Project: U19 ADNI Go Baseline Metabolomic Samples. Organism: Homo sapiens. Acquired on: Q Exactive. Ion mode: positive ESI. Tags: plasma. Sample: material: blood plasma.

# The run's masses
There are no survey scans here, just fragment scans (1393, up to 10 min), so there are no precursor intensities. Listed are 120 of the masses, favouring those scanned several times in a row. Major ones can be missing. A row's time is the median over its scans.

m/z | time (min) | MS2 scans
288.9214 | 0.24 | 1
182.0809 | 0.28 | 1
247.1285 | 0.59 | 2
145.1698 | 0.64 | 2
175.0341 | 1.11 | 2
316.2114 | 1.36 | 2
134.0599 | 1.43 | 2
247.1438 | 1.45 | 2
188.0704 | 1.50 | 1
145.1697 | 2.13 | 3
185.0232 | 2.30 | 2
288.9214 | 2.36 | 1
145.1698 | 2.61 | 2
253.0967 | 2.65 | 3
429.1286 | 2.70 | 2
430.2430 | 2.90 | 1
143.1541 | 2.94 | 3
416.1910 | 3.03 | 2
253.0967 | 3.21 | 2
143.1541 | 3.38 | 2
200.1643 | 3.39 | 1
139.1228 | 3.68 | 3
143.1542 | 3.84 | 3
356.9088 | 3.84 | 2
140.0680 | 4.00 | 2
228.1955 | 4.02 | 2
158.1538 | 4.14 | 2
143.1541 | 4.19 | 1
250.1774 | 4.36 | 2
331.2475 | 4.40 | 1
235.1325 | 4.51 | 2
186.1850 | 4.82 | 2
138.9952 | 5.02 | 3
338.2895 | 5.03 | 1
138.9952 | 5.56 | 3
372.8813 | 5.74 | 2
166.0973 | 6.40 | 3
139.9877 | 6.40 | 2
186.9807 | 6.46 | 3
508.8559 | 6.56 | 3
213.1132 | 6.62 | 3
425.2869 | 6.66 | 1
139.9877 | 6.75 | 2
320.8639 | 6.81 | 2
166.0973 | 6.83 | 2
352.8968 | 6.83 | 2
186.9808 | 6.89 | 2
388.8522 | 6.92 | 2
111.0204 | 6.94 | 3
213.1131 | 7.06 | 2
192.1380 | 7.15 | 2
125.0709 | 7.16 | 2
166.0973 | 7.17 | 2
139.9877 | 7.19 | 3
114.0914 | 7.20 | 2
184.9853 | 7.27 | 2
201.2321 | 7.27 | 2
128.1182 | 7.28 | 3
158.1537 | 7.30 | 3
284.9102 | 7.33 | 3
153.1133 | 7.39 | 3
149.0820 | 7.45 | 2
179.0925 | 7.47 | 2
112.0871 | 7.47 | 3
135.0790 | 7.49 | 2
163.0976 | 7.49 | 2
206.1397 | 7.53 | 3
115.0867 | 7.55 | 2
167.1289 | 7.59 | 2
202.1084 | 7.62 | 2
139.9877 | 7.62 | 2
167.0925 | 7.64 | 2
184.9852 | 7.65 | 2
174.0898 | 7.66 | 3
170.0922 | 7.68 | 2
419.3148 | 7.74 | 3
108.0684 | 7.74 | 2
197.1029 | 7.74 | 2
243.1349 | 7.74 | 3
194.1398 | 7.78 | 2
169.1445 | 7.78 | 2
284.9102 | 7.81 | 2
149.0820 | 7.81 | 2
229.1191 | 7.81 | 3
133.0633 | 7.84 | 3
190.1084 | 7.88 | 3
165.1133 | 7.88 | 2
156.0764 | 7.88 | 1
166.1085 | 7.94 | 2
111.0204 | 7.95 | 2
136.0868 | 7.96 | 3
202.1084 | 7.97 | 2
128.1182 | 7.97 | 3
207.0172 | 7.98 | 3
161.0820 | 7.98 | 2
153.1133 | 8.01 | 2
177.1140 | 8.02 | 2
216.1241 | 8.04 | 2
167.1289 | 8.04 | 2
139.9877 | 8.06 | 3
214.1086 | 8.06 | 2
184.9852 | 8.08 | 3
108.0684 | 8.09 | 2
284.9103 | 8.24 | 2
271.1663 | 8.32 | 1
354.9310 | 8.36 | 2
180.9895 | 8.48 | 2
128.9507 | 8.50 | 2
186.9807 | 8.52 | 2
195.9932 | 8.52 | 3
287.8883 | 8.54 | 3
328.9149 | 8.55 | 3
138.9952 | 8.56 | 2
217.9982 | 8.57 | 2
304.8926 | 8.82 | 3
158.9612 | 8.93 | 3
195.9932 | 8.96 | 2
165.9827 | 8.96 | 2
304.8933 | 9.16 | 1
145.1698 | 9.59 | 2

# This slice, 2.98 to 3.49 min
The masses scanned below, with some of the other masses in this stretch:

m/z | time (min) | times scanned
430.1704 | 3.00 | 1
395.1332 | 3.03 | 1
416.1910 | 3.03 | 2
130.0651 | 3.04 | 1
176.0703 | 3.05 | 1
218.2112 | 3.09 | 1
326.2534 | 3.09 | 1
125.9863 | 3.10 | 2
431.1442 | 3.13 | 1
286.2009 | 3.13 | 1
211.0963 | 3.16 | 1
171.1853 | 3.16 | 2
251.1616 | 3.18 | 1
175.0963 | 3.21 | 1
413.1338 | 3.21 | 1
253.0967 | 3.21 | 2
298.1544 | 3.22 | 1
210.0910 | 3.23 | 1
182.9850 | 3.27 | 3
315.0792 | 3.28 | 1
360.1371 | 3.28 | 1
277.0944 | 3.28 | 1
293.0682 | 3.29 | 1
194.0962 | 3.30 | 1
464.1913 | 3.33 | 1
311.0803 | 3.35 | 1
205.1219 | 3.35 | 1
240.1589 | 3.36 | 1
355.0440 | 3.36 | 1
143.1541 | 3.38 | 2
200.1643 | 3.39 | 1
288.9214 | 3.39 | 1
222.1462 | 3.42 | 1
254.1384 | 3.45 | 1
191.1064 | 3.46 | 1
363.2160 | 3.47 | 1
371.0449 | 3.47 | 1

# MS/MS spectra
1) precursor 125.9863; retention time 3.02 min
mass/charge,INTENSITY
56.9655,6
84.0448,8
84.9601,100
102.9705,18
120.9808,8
Probably not a sample metabolite as such: calcium adduct ion, CaC3H4NO2+. Confidence 0.65.

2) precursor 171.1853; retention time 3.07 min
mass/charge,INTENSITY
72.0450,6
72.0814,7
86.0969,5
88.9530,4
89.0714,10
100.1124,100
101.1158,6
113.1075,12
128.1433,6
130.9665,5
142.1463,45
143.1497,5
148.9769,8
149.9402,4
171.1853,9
Likely formula C10H22N2 ([M+H]+, ion C10H23N2+). Confidence 0.89.
Assigned peaks:
72.0814: C4H10N+ loss of C6H13N
86.0969: C5H12N+ loss of C5H11N
100.1124: C6H14N+ loss of C4H9N
113.1075: C6H13N2+ loss of C4H10
128.1433: C8H18N+ loss of C2H5N
171.1853: C10H23N2+ precursor
Possible structures for C10H22N2 [M+H]+ (probability):
N,N,N',N'-tetraethylethene-1,2-diamine, CCN(C=CN(CC)CC)CC (0.17)
not listed (0.83)

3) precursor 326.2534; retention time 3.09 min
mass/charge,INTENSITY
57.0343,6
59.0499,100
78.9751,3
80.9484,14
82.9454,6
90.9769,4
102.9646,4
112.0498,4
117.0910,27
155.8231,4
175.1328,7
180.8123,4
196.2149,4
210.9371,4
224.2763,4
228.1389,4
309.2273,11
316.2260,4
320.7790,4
Ion formula C15H36NO6+; adduct and structure open. Another ion of the same compound would help confirm this. Confidence 0.96.
Assigned peaks:
57.0343: C3H5O+
59.0499: C3H7O+
117.0910: C6H13O2+
175.1328: C9H19O3+
309.2273: C15H33O6+ loss of NH3

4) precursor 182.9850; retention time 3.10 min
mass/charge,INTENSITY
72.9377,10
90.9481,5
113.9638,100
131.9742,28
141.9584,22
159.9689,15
Reads as inorganic or metal-containing ion. Confidence 0.80.

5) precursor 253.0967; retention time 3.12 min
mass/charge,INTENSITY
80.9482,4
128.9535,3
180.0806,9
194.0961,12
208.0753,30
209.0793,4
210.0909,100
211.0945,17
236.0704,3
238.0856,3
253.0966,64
Tentatively Oxcarbazepine, NC(=O)N1c2ccccc2CC(=O)c2ccccc21 or a related isomer (C15H12N2O2, [M+H]+). Confidence 0.69. Class: Benzazepines.
Assigned peaks:
180.0806: C13H10N+ loss of C2H3NO2
194.0961: C14H12N+ loss of CHNO2
208.0753: C14H10NO+ loss of CH3NO
210.0909: C14H12NO+ loss of HNCO
253.0966: C15H13N2O2+ precursor
Possible structures for C15H12N2O2 [M+H]+ (probability):
Oxcarbazepine, NC(=O)N1c2ccccc2CC(=O)c2ccccc21 (0.36)
NC(=O)N1C2=CC3OC3C=C2C=Cc2ccccc21 (0.10)
Carbamazepine-10,11-epoxide, NC(=O)N1c2ccccc2C2OC2c2ccccc21 (0.04)
2-Hydroxycarbamazepine, NC(=O)N1c2ccccc2C=Cc2cc(O)ccc21 (0.03)
not listed (0.47)

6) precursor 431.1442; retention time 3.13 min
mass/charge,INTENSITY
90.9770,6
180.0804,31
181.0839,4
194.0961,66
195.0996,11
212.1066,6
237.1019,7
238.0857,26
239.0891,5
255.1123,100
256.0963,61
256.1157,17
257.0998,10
Likely NC(=O)N1c2ccccc2CC(OC2OC(C(=O)O)C(O)C(O)C2O)c2ccccc21 or a close isomer (C21H22N2O8, [M+H]+). Confidence 0.75. Class: Benzazepines.
Assigned peaks:
180.0804: C13H10N+
194.0961: C14H12N+
212.1066: C14H14NO+
237.1019: C15H13N2O+
238.0857: C15H12NO2+
255.1123: C15H15N2O2+
256.0963: C15H14NO3+

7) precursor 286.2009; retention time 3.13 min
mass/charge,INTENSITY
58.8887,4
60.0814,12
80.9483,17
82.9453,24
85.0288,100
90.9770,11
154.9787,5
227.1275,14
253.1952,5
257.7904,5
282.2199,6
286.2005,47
Level 3: CAR 8:1 | C15H27NO4 | [M+H]+.
Assigned peaks:
60.0814: C3H10N+
85.0288: C4H5O2+
227.1275: C12H19O4+ loss of C3H9N
286.2005: C15H28NO4+ precursor

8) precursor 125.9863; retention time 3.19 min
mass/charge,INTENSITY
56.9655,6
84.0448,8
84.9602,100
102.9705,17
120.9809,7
Probably not a sample metabolite as such: calcium adduct ion, CaC3H4NO2+. Confidence 0.65.

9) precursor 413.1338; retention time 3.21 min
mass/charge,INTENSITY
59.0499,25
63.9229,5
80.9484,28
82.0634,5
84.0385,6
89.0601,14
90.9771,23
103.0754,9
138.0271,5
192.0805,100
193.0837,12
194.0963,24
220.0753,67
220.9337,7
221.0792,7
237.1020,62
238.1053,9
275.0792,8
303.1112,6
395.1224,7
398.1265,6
[M+H]+ of C21H20N2O7; best candidate, uncertain: carbamazepine N-glucuronide, O=C(O)C1OC(NC(=O)N2c3ccccc3C=Cc3ccccc32)C(O)C(O)C1O. Confidence 0.51.
Assigned peaks:
59.0499: C3H7O+
89.0601: C4H9O2+
103.0754: C5H11O2+
192.0805: C14H10N+
194.0963: C14H12N+
220.0753: C15H10NO+
237.1020: C15H13N2O+
Possible structures for C21H20N2O7 [M+H]+ (probability):
carbamazepine N-glucuronide, O=C(O)C1OC(NC(=O)N2c3ccccc3C=Cc3ccccc32)C(O)C(O)C1O (0.51)
O=C(O)C1OC(O)C(NC(=O)N2c3ccccc3C=Cc3ccccc32)C(O)C1O (in silico) (0.03)
not listed (0.46)

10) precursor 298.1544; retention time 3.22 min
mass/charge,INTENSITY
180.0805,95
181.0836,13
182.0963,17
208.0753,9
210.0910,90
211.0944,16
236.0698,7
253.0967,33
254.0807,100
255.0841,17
Tentative composition C17H20N3O2+. Confidence 0.90.
Assigned peaks:
180.0805: C13H10N+
182.0963: C13H12N+
208.0753: C14H10NO+ loss of C3H10N2O
210.0910: C14H12NO+ loss of C3H8N2O
253.0967: C15H13N2O2+ loss of C2H7N

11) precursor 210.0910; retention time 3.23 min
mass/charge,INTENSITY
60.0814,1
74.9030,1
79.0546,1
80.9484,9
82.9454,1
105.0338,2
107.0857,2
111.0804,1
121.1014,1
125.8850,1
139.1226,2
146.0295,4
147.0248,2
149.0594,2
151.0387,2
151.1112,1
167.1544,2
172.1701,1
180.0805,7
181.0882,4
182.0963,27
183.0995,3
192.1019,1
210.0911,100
Likely formula C14H11NO ([M+H]+, ion C14H12NO+). Confidence 0.89.
Assigned peaks:
105.0338: C7H5O+
180.0805: C13H10N+ loss of CH2O
181.0882: C13H11N+•
182.0963: C13H12N+ loss of CO
210.0911: C14H12NO+ precursor

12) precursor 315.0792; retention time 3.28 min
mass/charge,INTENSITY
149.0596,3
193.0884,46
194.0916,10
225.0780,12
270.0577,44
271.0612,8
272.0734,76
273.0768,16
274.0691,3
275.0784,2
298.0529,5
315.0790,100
Ion formula C16H15N2O3S+; adduct and structure open. Confidence 0.93.
Assigned peaks:
149.0596: C9H9O2+
193.0884: C14H11N+•
225.0780: C14H11NO2+•
270.0577: C15H12NO2S+ loss of CH3NO
272.0734: C15H14NO2S+ loss of HNCO
298.0529: C16H12NO3S+ loss of NH3
315.0790: C16H15N2O3S+ precursor

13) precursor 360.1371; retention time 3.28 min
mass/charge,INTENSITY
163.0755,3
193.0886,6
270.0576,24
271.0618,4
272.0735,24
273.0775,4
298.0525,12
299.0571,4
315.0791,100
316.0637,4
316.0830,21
Neutral losses: C2H7N to 315.0791. Ranked ion formulas (unconfirmed): C18H22N3O3S+, score 0.35. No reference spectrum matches.

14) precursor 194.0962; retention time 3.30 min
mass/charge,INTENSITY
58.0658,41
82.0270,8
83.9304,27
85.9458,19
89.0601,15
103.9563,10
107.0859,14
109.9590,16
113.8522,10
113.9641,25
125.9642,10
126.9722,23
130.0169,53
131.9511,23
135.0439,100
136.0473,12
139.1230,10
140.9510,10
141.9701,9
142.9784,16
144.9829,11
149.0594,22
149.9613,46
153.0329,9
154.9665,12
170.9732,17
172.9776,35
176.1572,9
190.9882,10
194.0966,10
Fragments with one fitting formula: 89.0601 C4H9O2+. No confident formula. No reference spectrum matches.

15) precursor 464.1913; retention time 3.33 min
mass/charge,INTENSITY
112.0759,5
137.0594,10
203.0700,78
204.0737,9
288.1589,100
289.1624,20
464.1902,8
Likely formula C23H29NO9 ([M+H]+, ion C23H30NO9+). Confidence 0.97. Class: Organooxygen compounds.
Assigned peaks:
112.0759: C6H10NO+
137.0594: C8H9O2+
203.0700: C12H11O3+
288.1589: C17H22NO3+
464.1902: C23H30NO9+ precursor
Possible structures for C23H29NO9 [M+H]+ (probability):
COc1cc(C=CC=CC(=O)N2CCCCC2)ccc1OC1OC(C(=O)O)C(O)C(O)C1O (in silico) (0.21)
COc1ccc(C=CC=CC(=O)N2CCCCC2)cc1OC1OC(C(=O)O)C(O)C(O)C1O (in silico) (0.03)
not listed (0.76)

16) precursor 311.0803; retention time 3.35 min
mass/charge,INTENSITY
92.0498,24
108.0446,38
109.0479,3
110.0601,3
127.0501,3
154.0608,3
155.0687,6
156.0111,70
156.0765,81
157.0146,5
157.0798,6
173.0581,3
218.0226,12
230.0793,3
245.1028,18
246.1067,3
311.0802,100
Neutral formula C12H14N4O4S ([M+H]+); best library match Sulfadimethoxine, SMILES COc1cc(NS(=O)(=O)c2ccc(N)cc2)nc(OC)n1. Could also be Sulfadoxine (COc1ncnc(NS(=O)(=O)c2ccc(N)cc2)c1OC). Compound class: Benzene and substituted derivatives.
Assigned peaks:
92.0498: C6H6N+
108.0446: C6H6NO+
110.0601: C6H8NO+
127.0501: C5H7N2O2+
154.0608: C6H8N3O2+
156.0111: C6H6NO2S+
156.0765: C6H10N3O2+
218.0226: C6H8N3O4S+ loss of C6H7N
245.1028: C12H13N4O2+ loss of H2O2S
311.0802: C12H15N4O4S+ precursor

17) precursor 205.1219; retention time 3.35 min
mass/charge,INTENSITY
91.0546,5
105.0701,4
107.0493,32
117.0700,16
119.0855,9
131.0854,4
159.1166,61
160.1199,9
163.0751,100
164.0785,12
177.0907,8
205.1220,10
Ion formula C13H17O2+; adduct and structure open. Confidence 1.00.
Assigned peaks:
91.0546: C7H7+
107.0493: C7H7O+ loss of C6H10O
117.0700: C9H9+ loss of C4H8O2
119.0855: C9H11+ loss of C4H6O2
159.1166: C12H15+ loss of CH2O2
163.0751: C10H11O2+ loss of C3H6
177.0907: C11H13O2+ loss of C2H4
205.1220: C13H17O2+ precursor

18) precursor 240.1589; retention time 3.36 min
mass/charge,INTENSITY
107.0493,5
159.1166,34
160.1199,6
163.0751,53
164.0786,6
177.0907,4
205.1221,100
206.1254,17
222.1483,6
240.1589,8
Likely 2-Hydroxyibuprofen, CC(C(=O)O)c1ccc(CC(C)(C)O)cc1 (C13H18O3, [M+NH4]+). Confidence 0.82.
Assigned peaks:
107.0493: C7H7O+
159.1166: C12H15+
163.0751: C10H11O2+
177.0907: C11H13O2+
205.1221: C13H17O2+ loss of H2O + NH3
222.1483: C13H20NO2+ loss of H2O
240.1589: C13H22NO3+ precursor
Possible structures for C13H18O3 [M+NH4]+ (probability):
2-Hydroxyibuprofen, CC(C(=O)O)c1ccc(CC(C)(C)O)cc1 (0.82)
not listed (0.18)

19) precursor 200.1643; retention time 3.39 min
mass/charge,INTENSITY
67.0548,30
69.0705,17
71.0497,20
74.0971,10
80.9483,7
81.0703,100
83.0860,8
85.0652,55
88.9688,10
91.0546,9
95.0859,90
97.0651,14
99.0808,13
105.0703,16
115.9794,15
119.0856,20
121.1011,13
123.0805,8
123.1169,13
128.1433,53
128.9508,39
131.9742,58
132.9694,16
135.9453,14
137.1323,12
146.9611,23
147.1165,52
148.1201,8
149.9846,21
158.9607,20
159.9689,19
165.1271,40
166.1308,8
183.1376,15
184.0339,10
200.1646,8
Ion formula C11H22NO2+; adduct and structure open. Confidence 0.96.
Assigned peaks:
67.0548: C5H7+
69.0705: C5H9+
71.0497: C4H7O+
81.0703: C6H9+
83.0860: C6H11+
85.0652: C5H9O+
91.0546: C7H7+
95.0859: C7H11+
97.0651: C6H9O+
99.0808: C6H11O+
105.0703: C8H9+
119.0856: C9H11+
121.1011: C9H13+
123.0805: C8H11O+
123.1169: C9H15+ loss of C2H7NO2
137.1323: C10H17+ loss of CH5NO2
147.1165: C11H15+ loss of 2 H2O + NH3
165.1271: C11H17O+ loss of H2O + NH3
183.1376: C11H19O2+ loss of NH3
200.1646: C11H22NO2+ precursor

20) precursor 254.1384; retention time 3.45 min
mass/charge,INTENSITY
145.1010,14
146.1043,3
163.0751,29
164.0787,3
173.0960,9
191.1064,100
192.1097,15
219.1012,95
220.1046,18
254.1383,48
[M+NH4]+ of C13H16O4: Ibuprofen carboxy acid, CC(Cc1ccc(C(C)C(=O)O)cc1)C(=O)O. Confidence 0.92. Class: Phenylpropanoic acids.
Assigned peaks:
145.1010: C11H13+
163.0751: C10H11O2+ loss of C3H9NO2
173.0960: C12H13O+
191.1064: C12H15O2+ loss of CH5NO2
219.1012: C13H15O3+ loss of H2O + NH3
254.1383: C13H20NO4+ precursor
Possible structures for C13H16O4 [M+NH4]+ (probability):
Ibuprofen carboxy acid, CC(Cc1ccc(C(C)C(=O)O)cc1)C(=O)O (0.92)
not listed (0.08)

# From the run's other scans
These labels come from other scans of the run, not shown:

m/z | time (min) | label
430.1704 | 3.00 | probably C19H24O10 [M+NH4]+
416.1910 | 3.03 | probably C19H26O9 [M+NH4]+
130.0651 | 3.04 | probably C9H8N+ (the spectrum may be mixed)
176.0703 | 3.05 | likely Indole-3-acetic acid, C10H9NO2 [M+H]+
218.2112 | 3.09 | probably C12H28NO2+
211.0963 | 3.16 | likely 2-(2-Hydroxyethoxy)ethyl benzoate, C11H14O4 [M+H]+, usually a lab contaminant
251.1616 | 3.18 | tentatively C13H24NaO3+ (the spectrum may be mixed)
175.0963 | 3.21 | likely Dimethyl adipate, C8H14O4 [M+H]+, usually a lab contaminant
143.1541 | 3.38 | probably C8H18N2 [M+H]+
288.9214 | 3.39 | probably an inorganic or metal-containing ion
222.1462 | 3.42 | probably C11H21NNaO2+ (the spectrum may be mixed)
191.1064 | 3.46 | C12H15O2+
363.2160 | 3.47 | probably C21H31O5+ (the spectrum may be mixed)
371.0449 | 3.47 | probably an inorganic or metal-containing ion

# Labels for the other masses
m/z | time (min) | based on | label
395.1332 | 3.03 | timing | probably [M+H-H2O]+ of the molecule that gives 430.1704 (C19H24O10)
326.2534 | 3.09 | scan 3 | probably C15H36NO6+
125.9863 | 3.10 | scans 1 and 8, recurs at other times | probably a calcium adduct ion (perhaps background, or a peak's tail)
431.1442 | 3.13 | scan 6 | likely NC(=O)N1c2ccccc2CC(OC2OC(C(=O)O)C(O)C(O)C2O)c2ccccc21 or an isomer, C21H22N2O8 [M+H]+
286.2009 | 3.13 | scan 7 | CAR 8:1, C15H27NO4 [M+H]+
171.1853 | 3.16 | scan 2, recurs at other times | probably C10H22N2 [M+H]+ (perhaps background, or a peak's tail)
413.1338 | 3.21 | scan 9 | tentatively carbamazepine N-glucuronide, C21H20N2O7 [M+H]+
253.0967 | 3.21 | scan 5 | tentatively Oxcarbazepine or an isomer, C15H12N2O2 [M+H]+
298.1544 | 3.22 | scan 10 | tentatively C17H20N3O2+
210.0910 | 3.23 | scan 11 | probably C14H11NO [M+H]+
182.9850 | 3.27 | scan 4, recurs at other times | probably an inorganic or metal-containing ion (perhaps background, or a peak's tail)
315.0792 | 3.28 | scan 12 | C16H15N2O3S+
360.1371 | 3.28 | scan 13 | unlabelled
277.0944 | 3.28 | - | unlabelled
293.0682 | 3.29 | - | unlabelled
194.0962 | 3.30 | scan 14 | unlabelled
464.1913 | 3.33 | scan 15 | probably C23H29NO9 [M+H]+
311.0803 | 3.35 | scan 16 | putatively Sulfadimethoxine or an isomer, C12H14N4O4S [M+H]+, often an added standard
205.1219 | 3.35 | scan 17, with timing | probably [M+H-H2O]+ of the molecule that gives 240.1589 (likely 2-Hydroxyibuprofen)
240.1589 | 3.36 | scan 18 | likely 2-Hydroxyibuprofen, C13H18O3 [M+NH4]+
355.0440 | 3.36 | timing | probably [M+2Na-H]+ of the molecule that gives 311.0803 (putatively Sulfadimethoxine or an isomer), often an added standard
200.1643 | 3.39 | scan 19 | C11H22NO2+
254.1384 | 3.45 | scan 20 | Ibuprofen carboxy acid, C13H16O4 [M+NH4]+

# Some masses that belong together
- At 3.00 min, 2 masses probably come from one molecule, C19H24O10: 430.1704 [M+NH4]+ and 395.1332 [M+H-H2O]+.
- At 3.35 min, 2 masses probably come from one molecule, putatively Sulfadimethoxine or an isomer (C12H14N4O4S), often an added standard: 311.0803 [M+H]+ and 355.0440 [M+2Na-H]+.
- At 3.36 min, 2 masses probably come from one molecule, likely 2-Hydroxyibuprofen (C13H18O3): 240.1589 [M+NH4]+ and 205.1219 [M+H-H2O]+.